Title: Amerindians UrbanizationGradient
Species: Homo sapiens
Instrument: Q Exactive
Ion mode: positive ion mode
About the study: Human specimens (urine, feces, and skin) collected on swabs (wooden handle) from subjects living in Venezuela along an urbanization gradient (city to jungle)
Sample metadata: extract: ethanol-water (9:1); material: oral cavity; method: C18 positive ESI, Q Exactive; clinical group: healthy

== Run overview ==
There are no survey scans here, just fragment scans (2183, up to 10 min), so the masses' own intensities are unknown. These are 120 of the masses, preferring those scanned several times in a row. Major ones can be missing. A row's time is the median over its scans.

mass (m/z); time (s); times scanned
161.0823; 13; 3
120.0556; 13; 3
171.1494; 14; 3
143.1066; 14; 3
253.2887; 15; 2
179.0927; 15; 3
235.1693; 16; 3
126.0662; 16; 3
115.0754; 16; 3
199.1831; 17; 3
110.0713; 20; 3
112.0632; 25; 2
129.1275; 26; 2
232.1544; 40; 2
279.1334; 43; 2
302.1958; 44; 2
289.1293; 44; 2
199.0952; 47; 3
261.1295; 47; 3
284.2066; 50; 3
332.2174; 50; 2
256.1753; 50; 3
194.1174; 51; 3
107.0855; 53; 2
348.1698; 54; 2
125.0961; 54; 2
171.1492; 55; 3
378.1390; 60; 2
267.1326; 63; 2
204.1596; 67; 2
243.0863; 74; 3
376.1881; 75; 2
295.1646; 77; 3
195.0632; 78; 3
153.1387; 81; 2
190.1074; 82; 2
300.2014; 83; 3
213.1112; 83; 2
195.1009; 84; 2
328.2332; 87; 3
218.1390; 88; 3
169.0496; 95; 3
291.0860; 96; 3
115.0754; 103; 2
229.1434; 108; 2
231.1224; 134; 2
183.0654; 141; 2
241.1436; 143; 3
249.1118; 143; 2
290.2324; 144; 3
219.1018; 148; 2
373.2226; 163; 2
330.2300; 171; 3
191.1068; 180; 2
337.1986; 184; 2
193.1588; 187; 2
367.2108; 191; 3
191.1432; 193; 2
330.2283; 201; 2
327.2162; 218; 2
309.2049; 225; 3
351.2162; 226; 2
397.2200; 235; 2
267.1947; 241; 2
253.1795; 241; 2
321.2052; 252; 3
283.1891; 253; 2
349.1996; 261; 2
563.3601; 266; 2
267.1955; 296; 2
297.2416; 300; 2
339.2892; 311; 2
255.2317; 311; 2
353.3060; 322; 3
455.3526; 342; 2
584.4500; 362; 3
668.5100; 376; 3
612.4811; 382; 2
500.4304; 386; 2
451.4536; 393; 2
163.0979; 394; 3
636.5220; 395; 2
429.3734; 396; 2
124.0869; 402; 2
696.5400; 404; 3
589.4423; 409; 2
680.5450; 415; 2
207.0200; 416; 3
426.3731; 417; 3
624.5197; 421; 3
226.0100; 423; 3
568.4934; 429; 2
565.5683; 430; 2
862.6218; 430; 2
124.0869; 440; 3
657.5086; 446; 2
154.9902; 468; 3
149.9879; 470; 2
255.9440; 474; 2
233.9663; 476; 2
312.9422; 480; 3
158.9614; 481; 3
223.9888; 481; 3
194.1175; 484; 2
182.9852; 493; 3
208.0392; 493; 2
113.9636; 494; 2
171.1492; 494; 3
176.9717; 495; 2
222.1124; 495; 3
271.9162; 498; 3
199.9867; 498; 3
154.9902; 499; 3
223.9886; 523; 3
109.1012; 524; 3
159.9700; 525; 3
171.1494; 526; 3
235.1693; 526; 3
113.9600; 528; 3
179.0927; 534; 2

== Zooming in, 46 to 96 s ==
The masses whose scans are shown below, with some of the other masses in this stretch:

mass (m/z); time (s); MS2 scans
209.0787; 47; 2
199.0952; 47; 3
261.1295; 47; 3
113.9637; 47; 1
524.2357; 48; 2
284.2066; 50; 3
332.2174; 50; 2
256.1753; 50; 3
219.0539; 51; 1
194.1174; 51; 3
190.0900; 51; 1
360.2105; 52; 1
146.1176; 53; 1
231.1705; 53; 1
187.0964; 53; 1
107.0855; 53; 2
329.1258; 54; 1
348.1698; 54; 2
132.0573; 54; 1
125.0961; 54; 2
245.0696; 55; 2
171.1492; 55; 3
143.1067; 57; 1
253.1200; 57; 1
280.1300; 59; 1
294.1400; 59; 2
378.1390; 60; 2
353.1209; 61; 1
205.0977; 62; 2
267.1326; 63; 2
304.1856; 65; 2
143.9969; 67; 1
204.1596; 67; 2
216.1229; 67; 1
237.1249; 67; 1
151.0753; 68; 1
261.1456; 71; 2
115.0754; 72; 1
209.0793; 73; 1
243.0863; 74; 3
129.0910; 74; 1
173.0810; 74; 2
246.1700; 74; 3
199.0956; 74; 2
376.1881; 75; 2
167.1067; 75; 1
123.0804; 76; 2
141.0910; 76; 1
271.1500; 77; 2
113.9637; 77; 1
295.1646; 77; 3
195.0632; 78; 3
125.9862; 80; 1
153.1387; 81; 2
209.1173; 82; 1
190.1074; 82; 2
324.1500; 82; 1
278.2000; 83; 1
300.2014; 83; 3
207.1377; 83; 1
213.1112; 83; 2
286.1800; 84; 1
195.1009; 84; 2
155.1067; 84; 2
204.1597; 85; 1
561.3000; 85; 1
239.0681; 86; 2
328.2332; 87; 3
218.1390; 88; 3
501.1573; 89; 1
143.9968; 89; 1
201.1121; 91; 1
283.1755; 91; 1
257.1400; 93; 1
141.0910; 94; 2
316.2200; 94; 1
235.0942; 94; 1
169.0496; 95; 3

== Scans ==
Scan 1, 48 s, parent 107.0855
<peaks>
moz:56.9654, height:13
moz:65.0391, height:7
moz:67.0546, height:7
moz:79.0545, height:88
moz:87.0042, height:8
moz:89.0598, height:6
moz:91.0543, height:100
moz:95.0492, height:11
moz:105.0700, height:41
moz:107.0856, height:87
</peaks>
The ion is C8H11+. Confidence 1.00.
Annotated peaks: 65.0391 = C5H5+ (C3H6 lost); 67.0546 = C5H7+ (C3H4 lost); 79.0545 = C6H7+ (C2H4 lost); 91.0543 = C7H7+ (CH4 lost); 107.0856 = precursor
Structure candidates for C8H12O [M+H-H2O]+, most likely first: 2,5-dimethylcyclohexa-2,4-dien-1-ol, CC1=CC=C(C)C(O)C1: 7%; 1,5-dimethylcyclohexa-2,4-dien-1-ol, CC1=CC=CC(C)(O)C1: 6%; 1,4-dimethylcyclohexa-2,4-dien-1-ol, CC1=CCC(C)(O)C=C1: 5%; not listed: 82%

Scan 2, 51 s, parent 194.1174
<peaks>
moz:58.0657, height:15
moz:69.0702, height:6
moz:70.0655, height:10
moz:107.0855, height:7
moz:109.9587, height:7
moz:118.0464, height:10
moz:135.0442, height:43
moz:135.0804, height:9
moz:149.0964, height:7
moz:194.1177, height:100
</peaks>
The ion is C11H16NO2+. Confidence 0.98.
Annotated peaks: 69.0702 = C5H9+; 107.0855 = C8H11+ (C3H5NO2 lost); 135.0442 = C8H7O2+ (C3H9N lost); 135.0804 = C9H11O+ (C2H5NO lost); 149.0964 = C10H13O+ (CH3NO lost); 194.1177 = precursor

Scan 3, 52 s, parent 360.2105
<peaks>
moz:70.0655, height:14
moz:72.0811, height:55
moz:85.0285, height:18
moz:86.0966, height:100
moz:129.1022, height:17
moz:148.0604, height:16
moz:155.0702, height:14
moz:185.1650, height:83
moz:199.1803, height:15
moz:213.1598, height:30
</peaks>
Ion C16H30N3O6+, likely [M+H]+ of C16H29N3O6; structure open. Confidence 0.94.
Annotated peaks: 70.0655 = C4H8N+; 72.0811 = C4H10N+; 85.0285 = C4H5O2+; 86.0966 = C5H12N+; 129.1022 = C6H13N2O+; 148.0604 = C5H10NO4+; 155.0702 = C8H11O3+; 185.1650 = C10H21N2O+; 199.1803 = C11H23N2O+; 213.1598 = C11H21N2O2+

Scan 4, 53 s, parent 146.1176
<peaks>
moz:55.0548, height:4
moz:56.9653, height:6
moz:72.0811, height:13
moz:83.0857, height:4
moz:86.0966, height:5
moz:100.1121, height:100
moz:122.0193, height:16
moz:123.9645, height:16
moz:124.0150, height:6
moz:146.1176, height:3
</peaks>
The ion is C7H16NO2+. Confidence 1.00.
Annotated peaks: 72.0811 = C4H10N+ (C3H6O2 lost); 86.0966 = C5H12N+ (C2H4O2 lost); 100.1121 = C6H14N+ (CH2O2 lost); 146.1176 = precursor

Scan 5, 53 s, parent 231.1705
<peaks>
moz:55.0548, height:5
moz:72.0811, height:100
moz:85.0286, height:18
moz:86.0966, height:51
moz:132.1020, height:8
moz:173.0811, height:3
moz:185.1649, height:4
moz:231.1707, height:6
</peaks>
[M+H]+, C11H22N2O3, CCC(C)C(NC(=O)C(N)C(C)C)C(=O)O, ValylIsoleucine [level 2] Stereochemistry is not determined. Compound class: Organic acids and derivatives > Carboxylic acids and derivatives.
Annotated peaks: 55.0548 = C4H7+; 72.0811 = C4H10N+; 86.0966 = C5H12N+; 132.1020 = C6H14NO2+ (C5H9NO lost); 185.1649 = C10H21N2O+ (CH2O2 lost); 231.1707 = precursor

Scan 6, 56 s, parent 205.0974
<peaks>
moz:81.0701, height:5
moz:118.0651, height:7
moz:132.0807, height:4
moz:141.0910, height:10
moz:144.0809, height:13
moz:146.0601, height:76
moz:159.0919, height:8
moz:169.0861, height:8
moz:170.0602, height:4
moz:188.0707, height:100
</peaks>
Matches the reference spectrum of Tryptophan. Formula C11H12N2O2, ion [M+H]+, structure NC(Cc1c[nH]c2ccccc12)C(=O)O. The spectrum does not separate it from O=C(O)CNCc1c[nH]c2ccccc12. Belongs to Organoheterocyclic compounds / Indoles and derivatives.
Annotated peaks: 118.0651 = C8H8N+ (C3H5NO2 lost); 132.0807 = C9H10N+ (C2H3NO2 lost); 144.0809 = C10H10N+ (CH3NO2 lost); 146.0601 = C9H8NO+ (C2H5NO lost); 159.0919 = C10H11N2+ (CH2O2 lost); 170.0602 = C11H8NO+ (H2O + NH3 lost); 188.0707 = C11H10NO2+ (NH3 lost)

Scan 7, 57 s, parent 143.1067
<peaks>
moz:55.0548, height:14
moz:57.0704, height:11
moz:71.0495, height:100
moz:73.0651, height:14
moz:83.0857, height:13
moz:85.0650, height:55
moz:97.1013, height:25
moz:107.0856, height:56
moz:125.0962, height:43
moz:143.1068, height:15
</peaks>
The ion is C8H15O2+. Confidence 1.00.
Annotated peaks: 55.0548 = C4H7+ (C4H8O2 lost); 57.0704 = C4H9+ (C4H6O2 lost); 71.0495 = C4H7O+ (C4H8O lost); 73.0651 = C4H9O+ (C4H6O lost); 83.0857 = C6H11+ (C2H4O2 lost); 85.0650 = C5H9O+ (C3H6O lost); 97.1013 = C7H13+ (CH2O2 lost); 107.0856 = C8H11+ (2 H2O lost); 143.1068 = precursor

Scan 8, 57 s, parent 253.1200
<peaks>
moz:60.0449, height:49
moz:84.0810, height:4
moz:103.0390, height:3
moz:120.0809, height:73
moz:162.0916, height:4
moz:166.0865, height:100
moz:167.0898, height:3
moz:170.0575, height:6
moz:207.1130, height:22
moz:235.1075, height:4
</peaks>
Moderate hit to Ser-phe, NC(CO)C(=O)NC(Cc1ccccc1)C(=O)O; C12H16N2O4 as [M+H]+. The formula is firmer than the structure.
Annotated peaks: 60.0449 = C2H6NO+; 84.0810 = C5H10N+; 120.0809 = C8H10N+; 162.0916 = C10H12NO+ (C2H5NO3 lost); 166.0865 = C9H12NO2+ (C3H5NO2 lost); 207.1130 = C11H15N2O2+ (CH2O2 lost); 235.1075 = C12H15N2O3+ (H2O lost)

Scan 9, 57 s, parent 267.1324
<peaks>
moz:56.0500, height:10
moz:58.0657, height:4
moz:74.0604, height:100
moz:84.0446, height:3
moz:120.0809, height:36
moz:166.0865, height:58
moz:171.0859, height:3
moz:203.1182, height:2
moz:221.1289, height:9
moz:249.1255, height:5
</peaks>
H-Thr-Phe-OH, C13H18N2O4, [M+H]+, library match (level 2). SMILES CC(O)C(N)C(=O)NC(Cc1ccccc1)C(=O)O No standard was run, so an isomer is possible. Belongs to Carboxylic acids and derivatives.
Annotated peaks: 56.0500 = C3H6N+; 58.0657 = C3H8N+; 74.0604 = C3H8NO+; 84.0446 = C4H6NO+; 120.0809 = C8H10N+ phenylalanine immonium; 166.0865 = C9H12NO2+ (*NC(Cc1ccccc1)C(=O)O); 203.1182 = C12H15N2O+ (CH2O2 + H2O lost); 221.1289 = C12H17N2O2+ (CH2O2 lost)

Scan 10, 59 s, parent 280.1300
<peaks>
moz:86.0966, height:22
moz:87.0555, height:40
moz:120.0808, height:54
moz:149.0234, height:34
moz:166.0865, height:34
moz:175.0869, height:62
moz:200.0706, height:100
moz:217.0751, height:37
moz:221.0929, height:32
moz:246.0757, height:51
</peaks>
Tentative: asparaginyl-phenylalanine (C13H17N3O4, [M+H]+), NC(=O)CC(N)C(=O)NC(Cc1ccccc1)C(=O)O, or a close isomer. (Organic acids and derivatives > Carboxylic acids and derivatives).
Annotated peaks: 86.0966 = C5H12N+; 87.0555 = C3H7N2O+; 120.0808 = C8H10N+; 149.0234 = C8H5O3+; 166.0865 = C9H12NO2+; 175.0869 = C10H11N2O+; 200.0706 = C12H10NO2+; 221.0929 = C11H13N2O3+ (C2H5NO lost)

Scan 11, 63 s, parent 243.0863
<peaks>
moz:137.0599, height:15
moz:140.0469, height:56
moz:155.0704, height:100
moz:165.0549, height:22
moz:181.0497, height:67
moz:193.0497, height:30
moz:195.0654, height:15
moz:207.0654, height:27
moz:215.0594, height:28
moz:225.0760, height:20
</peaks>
Ion C11H15O6+, likely [M+H]+ of C11H14O6; structure open. Confidence 0.99.
Annotated peaks: 137.0599 = C8H9O2+; 140.0469 = C7H8O3+•; 155.0704 = C8H11O3+ (C3H4O3 lost); 165.0549 = C9H9O3+ (C2H6O3 lost); 181.0497 = C9H9O4+ (C2H6O2 lost); 193.0497 = C10H9O4+; 195.0654 = C10H11O4+ (CH4O2 lost); 207.0654 = C11H11O4+ (2 H2O lost); 225.0760 = C11H13O5+ (H2O lost)
Structure candidates for C11H14O6 [M+H]+, most likely first: 2,3-dihydroxy-1-(4-hydroxy-3,5-dimethoxyphenyl)propan-1-one, COc1cc(C(=O)C(O)CO)cc(OC)c1O: 48%; methyl 2-hydroxy-2-(4-hydroxy-3,5-dimethoxyphenyl)acetate, COC(=O)C(O)c1cc(OC)c(O)c(OC)c1: 4%; not listed: 48%

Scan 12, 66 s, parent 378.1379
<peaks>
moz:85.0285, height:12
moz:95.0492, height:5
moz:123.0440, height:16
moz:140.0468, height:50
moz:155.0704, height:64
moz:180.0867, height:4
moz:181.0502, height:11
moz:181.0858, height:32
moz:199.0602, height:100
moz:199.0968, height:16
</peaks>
[M+NH4]+ of C15H20O10: Glucosyringic acid, COc1cc(C(=O)O)cc(OC)c1OC1OC(CO)C(O)C(O)C1O, or an isomer much like it. Confidence 0.94. Likely class: Tannins.
Annotated peaks: 85.0285 = C4H5O2+; 95.0492 = C6H7O+; 123.0440 = C7H7O2+; 140.0468 = C7H8O3+•; 155.0704 = C8H11O3+; 180.0867 = C6H14NO5+; 181.0502 = C9H9O4+; 181.0858 = C10H13O3+; 199.0602 = C9H11O5+; 199.0968 = C10H15O4+
Structure candidates for C15H20O10 [M+NH4]+, most likely first: Glucosyringic acid, COc1cc(C(=O)O)cc(OC)c1OC1OC(CO)C(O)C(O)C1O: 35%; Benzoic acid + 1O, 2MeO, O-Hex, COc1cc(C(=O)OC2OC(CO)C(O)C(O)C2O)cc(OC)c1O: 18%; not listed: 47%

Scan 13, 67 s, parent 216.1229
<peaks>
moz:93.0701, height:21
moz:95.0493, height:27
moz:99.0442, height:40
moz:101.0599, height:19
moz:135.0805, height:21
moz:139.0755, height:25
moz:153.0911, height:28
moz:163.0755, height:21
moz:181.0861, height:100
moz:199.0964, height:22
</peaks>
Ion C10H18NO4+, likely [M+NH4]+ of C10H14O4; structure open. Confidence 0.99.
Annotated peaks: 93.0701 = C7H9+; 95.0493 = C6H7O+; 99.0442 = C5H7O2+; 101.0599 = C5H9O2+; 135.0805 = C9H11O+; 139.0755 = C8H11O2+ (C2H7NO2 lost); 153.0911 = C9H13O2+ (CH5NO2 lost); 163.0755 = C10H11O2+ (2 H2O + NH3 lost); 181.0861 = C10H13O3+ (H2O + NH3 lost); 199.0964 = C10H15O4+ (NH3 lost)
Structure candidates for C10H14O4 [M+NH4]+, most likely first: 1-(2-methyl-5-oxooxolan-2-yl)pentane-1,4-dione, CC(=O)CCC(=O)C1(C)CCC(=O)O1: 23%; CC1C2OC3(C)CC(=O)C1CC3(O)O2: 3%; not listed: 74%

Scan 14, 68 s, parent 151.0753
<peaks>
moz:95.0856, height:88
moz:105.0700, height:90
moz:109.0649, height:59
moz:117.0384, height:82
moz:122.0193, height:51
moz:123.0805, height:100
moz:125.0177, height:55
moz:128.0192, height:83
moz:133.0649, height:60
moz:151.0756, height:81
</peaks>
The ion is C9H11O2+. Confidence 1.00.
Annotated peaks: 95.0856 = C7H11+ (C2O2 lost); 105.0700 = C8H9+ (CH2O2 lost); 109.0649 = C7H9O+ (C2H2O lost); 133.0649 = C9H9O+ (H2O lost); 151.0756 = precursor

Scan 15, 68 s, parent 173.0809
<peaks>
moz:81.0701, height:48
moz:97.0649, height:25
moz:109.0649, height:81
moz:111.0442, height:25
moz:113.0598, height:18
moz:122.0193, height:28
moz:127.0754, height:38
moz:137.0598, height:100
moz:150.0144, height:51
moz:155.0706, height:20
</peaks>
The ion is C8H13O4+. Confidence 0.99.
Annotated peaks: 81.0701 = C6H9+ (C2H4O4 lost); 97.0649 = C6H9O+ (C2H4O3 lost); 109.0649 = C7H9O+ (CH2O2 + H2O lost); 111.0442 = C6H7O2+ (C2H6O2 lost); 113.0598 = C6H9O2+ (C2H4O2 lost); 127.0754 = C7H11O2+ (CH2O2 lost); 137.0598 = C8H9O2+ (2 H2O lost); 155.0706 = C8H11O3+ (H2O lost)

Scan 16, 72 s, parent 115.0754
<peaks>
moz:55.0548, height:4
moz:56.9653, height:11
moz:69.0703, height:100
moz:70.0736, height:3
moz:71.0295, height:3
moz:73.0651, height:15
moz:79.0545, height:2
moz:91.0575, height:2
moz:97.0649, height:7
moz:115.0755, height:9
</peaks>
Ion C6H11O2+, likely [M+H]+ of C6H10O2; structure open. Confidence 0.97. Likely class: Lactones.
Annotated peaks: 69.0703 = C5H9+ (CH2O2 lost); 73.0651 = C4H9O+ (C2H2O lost); 97.0649 = C6H9O+ (H2O lost); 115.0755 = precursor
Structure candidates for C6H10O2 [M+H]+, most likely first: Caprolactone, O=C1CCCCCO1: 27%; 5-Hexanolide, CC1CCCC(=O)O1: 5%; Gamma-Caprolactone, CCC1CCC(=O)O1: 4%; not listed: 64%

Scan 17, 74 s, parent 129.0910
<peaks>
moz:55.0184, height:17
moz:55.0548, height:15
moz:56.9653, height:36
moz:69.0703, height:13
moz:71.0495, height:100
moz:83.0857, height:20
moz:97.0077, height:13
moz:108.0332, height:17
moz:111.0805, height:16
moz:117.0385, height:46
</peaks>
Ion C7H13O2+, likely [M+H]+ of C7H12O2; structure open. Confidence 0.94.
Annotated peaks: 55.0184 = C3H3O+ (C4H10O lost); 55.0548 = C4H7+ (C3H6O2 lost); 69.0703 = C5H9+ (C2H4O2 lost); 71.0495 = C4H7O+ (C3H6O lost); 83.0857 = C6H11+ (CH2O2 lost); 111.0805 = C7H11O+ (H2O lost)

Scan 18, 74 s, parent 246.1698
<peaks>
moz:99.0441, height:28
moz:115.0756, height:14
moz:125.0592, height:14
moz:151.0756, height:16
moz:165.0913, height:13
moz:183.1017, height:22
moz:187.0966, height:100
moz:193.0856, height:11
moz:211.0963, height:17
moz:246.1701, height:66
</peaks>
The ion is C12H24NO4+. Confidence 0.96.
Annotated peaks: 99.0441 = C5H7O2+; 115.0756 = C6H11O2+; 125.0592 = C7H9O2+; 151.0756 = C9H11O2+; 165.0913 = C10H13O2+; 183.1017 = C10H15O3+; 187.0966 = C9H15O4+ (C3H9N lost); 246.1701 = precursor

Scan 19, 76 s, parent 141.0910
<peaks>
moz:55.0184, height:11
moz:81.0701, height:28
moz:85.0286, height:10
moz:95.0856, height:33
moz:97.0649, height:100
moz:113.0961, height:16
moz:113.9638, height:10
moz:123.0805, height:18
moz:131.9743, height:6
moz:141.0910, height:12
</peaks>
The ion is C8H13O2+. Confidence 1.00.
Annotated peaks: 55.0184 = C3H3O+ (C5H10O lost); 81.0701 = C6H9+ (C2H4O2 lost); 85.0286 = C4H5O2+ (C4H8 lost); 95.0856 = C7H11+ (CH2O2 lost); 97.0649 = C6H9O+ (C2H4O lost); 113.0961 = C7H13O+ (CO lost); 141.0910 = precursor

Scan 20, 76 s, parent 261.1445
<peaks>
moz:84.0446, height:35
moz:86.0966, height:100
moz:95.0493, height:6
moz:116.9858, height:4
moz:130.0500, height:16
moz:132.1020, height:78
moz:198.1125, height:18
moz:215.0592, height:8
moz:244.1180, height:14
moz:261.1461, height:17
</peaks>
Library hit: gamma-Glutamylleucine; C11H20N2O5; [M+H]+; CC(C)CC(N=C(O)CCC(N)C(=O)O)C(=O)O. No standard was run, so an isomer is possible. Compound class: Organic acids and derivatives > Carboxylic acids and derivatives.
Annotated peaks: 84.0446 = C4H6NO+; 86.0966 = C5H12N+; 130.0500 = C5H8NO3+; 132.1020 = C6H14NO2+; 198.1125 = C10H16NO3+ (CH5NO2 lost); 244.1180 = C11H18NO5+ (NH3 lost); 261.1461 = precursor

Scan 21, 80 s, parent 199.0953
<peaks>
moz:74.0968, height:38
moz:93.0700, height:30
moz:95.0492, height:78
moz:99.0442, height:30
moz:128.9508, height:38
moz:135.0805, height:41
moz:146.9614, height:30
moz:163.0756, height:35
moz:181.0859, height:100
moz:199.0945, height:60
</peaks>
Precursor loses H2O to 181.0859, CH2O2 + H2O to 135.0805. Small ions: 93.0700 C7H9+.

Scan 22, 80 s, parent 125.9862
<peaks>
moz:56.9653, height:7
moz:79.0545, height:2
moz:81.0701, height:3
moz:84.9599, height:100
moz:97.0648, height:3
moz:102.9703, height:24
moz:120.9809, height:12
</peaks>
Likely calcium adduct ion: CaC3H4NO2+. Confidence 0.65.

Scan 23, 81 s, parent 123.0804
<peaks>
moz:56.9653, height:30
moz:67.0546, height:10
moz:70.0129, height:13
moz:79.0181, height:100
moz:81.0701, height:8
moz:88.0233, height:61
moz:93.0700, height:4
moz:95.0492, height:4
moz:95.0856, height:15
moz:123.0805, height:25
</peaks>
Ion C8H11O+, likely [M+H]+ of C8H10O; structure open. Confidence 0.98.
Annotated peaks: 67.0546 = C5H7+ (C3H4O lost); 79.0181 = C5H3O+ (C3H8 lost); 81.0701 = C6H9+ (C2H2O lost); 95.0856 = C7H11+ (CO lost)

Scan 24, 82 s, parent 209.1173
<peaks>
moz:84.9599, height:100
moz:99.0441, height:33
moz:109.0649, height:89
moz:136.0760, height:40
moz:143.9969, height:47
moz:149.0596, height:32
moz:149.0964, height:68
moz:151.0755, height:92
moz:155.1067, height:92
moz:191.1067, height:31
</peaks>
The ion is C12H17O3+. Confidence 1.00.
Annotated peaks: 99.0441 = C5H7O2+; 109.0649 = C7H9O+; 149.0596 = C9H9O2+ (C3H8O lost); 149.0964 = C10H13O+ (C2H4O2 lost); 151.0755 = C9H11O2+ (C3H6O lost); 155.1067 = C9H15O2+ (C3H2O lost); 191.1067 = C12H15O2+ (H2O lost)

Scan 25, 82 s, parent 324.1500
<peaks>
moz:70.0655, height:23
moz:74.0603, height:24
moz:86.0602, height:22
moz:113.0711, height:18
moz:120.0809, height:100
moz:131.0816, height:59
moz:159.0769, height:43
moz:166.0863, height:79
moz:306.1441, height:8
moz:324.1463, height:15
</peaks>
Small ions: 131.0816 C5H11N2O2+, 120.0809 C8H10N+, 113.0711 C5H9N2O+, 86.0602 C4H8NO+, 74.0603 C3H8NO+, 70.0655 C4H8N+. Commonly read as 120.0809 (phenylalanine immonium), 70.0655 (proline immonium), though other structures fit.

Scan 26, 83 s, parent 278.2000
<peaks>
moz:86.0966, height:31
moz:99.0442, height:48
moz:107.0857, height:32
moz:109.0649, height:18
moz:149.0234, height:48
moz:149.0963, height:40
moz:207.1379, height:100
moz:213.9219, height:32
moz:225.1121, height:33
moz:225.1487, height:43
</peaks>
Small ions: 86.0966 C5H12N+. Commonly read as 86.0966 (leucine or isoleucine immonium), though other structures fit.

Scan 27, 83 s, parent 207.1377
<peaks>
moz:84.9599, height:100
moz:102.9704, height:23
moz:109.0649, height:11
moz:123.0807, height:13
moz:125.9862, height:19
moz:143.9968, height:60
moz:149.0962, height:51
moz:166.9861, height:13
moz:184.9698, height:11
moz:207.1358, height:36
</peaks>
The ion is C13H19O2+. Some main peaks are unassigned, so the spectrum may be mixed.

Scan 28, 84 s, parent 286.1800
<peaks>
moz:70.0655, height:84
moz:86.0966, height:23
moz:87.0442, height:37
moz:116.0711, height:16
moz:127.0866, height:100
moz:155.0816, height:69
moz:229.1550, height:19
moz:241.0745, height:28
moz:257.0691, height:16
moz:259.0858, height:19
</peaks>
Ion formula probably C18H24NO2+. This scan alone may not settle the call. Some main peaks are unassigned, so the spectrum may be mixed.

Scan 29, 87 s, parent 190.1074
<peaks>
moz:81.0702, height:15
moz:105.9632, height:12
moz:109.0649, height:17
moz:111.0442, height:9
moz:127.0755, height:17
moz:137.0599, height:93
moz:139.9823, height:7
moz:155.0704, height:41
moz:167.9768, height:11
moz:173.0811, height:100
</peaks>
Ion C8H16NO4+, likely [M+NH4]+ of C8H12O4; structure open. Confidence 0.96.
Annotated peaks: 81.0702 = C6H9+; 109.0649 = C7H9O+; 111.0442 = C6H7O2+; 127.0755 = C7H11O2+ (CH5NO2 lost); 137.0599 = C8H9O2+ (2 H2O + NH3 lost); 155.0704 = C8H11O3+ (H2O + NH3 lost); 173.0811 = C8H13O4+ (NH3 lost)

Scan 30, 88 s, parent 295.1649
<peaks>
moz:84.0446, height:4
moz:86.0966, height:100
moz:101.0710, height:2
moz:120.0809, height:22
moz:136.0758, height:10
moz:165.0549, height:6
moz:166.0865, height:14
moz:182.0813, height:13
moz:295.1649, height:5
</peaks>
[M+H]+ of C15H22N2O4; a weak lead is H-Leu-Tyr-OH, CC(C)CC(N)C(=O)NC(Cc1ccc(O)cc1)C(=O)O or something close to it. Confidence 0.55. Likely class: Carboxylic acids and derivatives.
Annotated peaks: 86.0966 = C5H12N+; 120.0809 = C8H10N+; 136.0758 = C8H10NO+; 165.0549 = C9H9O3+; 166.0865 = C9H12NO2+; 182.0813 = C9H12NO3+; 295.1649 = precursor

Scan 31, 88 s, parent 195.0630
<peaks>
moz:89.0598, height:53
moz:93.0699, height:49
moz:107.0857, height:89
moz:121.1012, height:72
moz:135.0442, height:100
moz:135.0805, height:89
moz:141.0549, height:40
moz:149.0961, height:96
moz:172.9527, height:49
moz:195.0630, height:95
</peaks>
Comes out with scan 29, and the two masses fit one molecule, C8H12O4, as [M+NH4]+ there and [M+Na]+ here. Going by this scan only: Small ions: 93.0699 C7H9+, 89.0598 C4H9O2+. Commonly read as 89.0598 (polyethylene glycol unit), though other structures fit.

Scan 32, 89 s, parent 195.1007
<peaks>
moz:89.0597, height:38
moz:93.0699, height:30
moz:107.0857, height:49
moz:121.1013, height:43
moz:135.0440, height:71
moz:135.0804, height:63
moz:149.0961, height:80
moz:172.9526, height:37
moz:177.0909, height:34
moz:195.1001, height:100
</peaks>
Precursor loses H2O to 177.0909, CH2O2 to 149.0961, C2H4O2 to 135.0804. Small ions: 107.0857 C8H11+, 93.0699 C7H9+, 89.0597 C4H9O2+. Commonly read as 89.0597 (polyethylene glycol unit), though other structures fit.

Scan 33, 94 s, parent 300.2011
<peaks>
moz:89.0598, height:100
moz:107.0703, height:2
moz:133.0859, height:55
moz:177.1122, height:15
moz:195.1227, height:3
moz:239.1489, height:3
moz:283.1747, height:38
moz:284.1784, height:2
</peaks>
Hexaethylene glycol, OCCOCCOCCOCCOCCOCCO; C12H26O7, [M+NH4]+. No standard was run. Confidence 0.95. Likely class: Organooxygen compounds.
Annotated peaks: 89.0598 = C4H9O2+ (*CCOCCO); 283.1747 = C12H27O7+ (NH3 lost)
Structure candidates for C12H26O7 [M+NH4]+, most likely first: Hexaethylene glycol, OCCOCCOCCOCCOCCOCCO: 95%; not listed: 5%

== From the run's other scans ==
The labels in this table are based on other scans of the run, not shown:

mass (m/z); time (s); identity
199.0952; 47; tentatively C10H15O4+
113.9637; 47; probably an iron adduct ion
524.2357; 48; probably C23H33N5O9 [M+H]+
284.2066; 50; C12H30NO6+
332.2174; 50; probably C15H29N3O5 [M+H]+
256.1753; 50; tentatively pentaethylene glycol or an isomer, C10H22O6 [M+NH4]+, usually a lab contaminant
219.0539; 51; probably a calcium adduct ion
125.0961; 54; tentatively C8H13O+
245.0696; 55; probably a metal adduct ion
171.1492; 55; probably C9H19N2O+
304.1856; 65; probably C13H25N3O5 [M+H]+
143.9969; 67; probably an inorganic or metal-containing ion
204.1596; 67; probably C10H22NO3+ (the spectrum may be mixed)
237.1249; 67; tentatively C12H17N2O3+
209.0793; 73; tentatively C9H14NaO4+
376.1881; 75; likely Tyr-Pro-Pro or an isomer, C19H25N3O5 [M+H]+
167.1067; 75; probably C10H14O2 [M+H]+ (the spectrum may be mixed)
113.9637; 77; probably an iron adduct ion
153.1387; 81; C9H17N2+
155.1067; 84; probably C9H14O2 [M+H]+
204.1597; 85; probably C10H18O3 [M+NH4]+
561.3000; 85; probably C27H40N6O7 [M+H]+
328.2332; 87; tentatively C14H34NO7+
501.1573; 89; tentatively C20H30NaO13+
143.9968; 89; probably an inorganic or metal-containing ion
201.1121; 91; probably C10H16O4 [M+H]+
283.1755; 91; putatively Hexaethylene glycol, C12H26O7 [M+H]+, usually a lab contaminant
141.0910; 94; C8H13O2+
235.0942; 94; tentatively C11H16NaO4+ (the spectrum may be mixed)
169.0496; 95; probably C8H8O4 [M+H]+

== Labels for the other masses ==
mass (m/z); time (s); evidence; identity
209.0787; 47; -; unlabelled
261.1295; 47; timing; probably [M+Na]+ of the molecule that gives 256.1753 (tentatively pentaethylene glycol or an isomer), usually a lab contaminant
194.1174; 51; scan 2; C11H16NO2+
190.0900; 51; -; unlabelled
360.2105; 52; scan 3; probably C16H29N3O6 [M+H]+
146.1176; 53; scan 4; C7H16NO2+
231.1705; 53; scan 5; putatively ValylIsoleucine or an isomer, C11H22N2O3 [M+H]+
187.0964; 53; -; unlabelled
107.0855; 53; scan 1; C8H11+
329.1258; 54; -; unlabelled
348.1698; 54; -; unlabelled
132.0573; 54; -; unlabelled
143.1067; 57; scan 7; C8H15O2+
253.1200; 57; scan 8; tentatively Ser-phe or an isomer, C12H16N2O4 [M+H]+
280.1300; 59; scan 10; tentatively asparaginyl-phenylalanine or an isomer, C13H17N3O4 [M+H]+
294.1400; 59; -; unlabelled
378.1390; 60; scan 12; Glucosyringic acid or an isomer, C15H20O10 [M+NH4]+
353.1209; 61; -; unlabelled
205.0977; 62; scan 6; putatively Tryptophan or an isomer, C11H12N2O2 [M+H]+
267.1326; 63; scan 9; putatively H-Thr-Phe-OH, C13H18N2O4 [M+H]+
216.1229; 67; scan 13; probably C10H14O4 [M+NH4]+
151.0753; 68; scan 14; C9H11O2+
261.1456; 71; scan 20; putatively gamma-Glutamylleucine or an isomer, C11H20N2O5 [M+H]+
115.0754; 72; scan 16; probably C6H10O2 [M+H]+
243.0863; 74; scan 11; probably C11H14O6 [M+H]+
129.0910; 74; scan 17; probably C7H12O2 [M+H]+
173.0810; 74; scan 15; C8H13O4+
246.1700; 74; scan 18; C12H24NO4+
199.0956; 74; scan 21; unlabelled
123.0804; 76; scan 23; probably C8H10O [M+H]+
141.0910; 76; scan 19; C8H13O2+
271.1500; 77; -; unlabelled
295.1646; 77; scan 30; tentatively H-Leu-Tyr-OH or an isomer, C15H22N2O4 [M+H]+
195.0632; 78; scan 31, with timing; probably [M+Na]+ of the molecule that gives 190.1074 (C8H12O4)
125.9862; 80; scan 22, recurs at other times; probably a calcium adduct ion (perhaps background, or a peak's tail)
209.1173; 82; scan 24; C12H17O3+
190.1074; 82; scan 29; probably C8H12O4 [M+NH4]+
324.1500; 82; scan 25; unlabelled
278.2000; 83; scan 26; unlabelled
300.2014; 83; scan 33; Hexaethylene glycol, C12H26O7 [M+NH4]+, usually a lab contaminant
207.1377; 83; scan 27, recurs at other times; probably C13H19O2+ (the spectrum may be mixed) (perhaps background, or a peak's tail)
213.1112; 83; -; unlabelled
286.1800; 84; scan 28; tentatively C18H24NO2+ (the spectrum may be mixed)
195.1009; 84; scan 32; unlabelled
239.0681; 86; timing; probably [M+K]+ of the molecule that gives 201.1121 (C10H16O4)
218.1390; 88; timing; probably [M+NH4]+ of the molecule that gives 201.1121 (C10H16O4)
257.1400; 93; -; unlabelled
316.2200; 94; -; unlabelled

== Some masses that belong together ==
- At 50 s, 2 masses probably come from one molecule, tentatively pentaethylene glycol or an isomer (C10H22O6), usually a lab contaminant: 256.1753 [M+NH4]+ and 261.1295 [M+Na]+.
- At 82 s, 2 masses probably come from one molecule, C8H12O4: 190.1074 [M+NH4]+ and 195.0632 [M+Na]+.
- At 91 s, 3 masses probably come from one molecule, C10H16O4: 201.1121 [M+H]+, 218.1390 [M+NH4]+ and 239.0681 [M+K]+.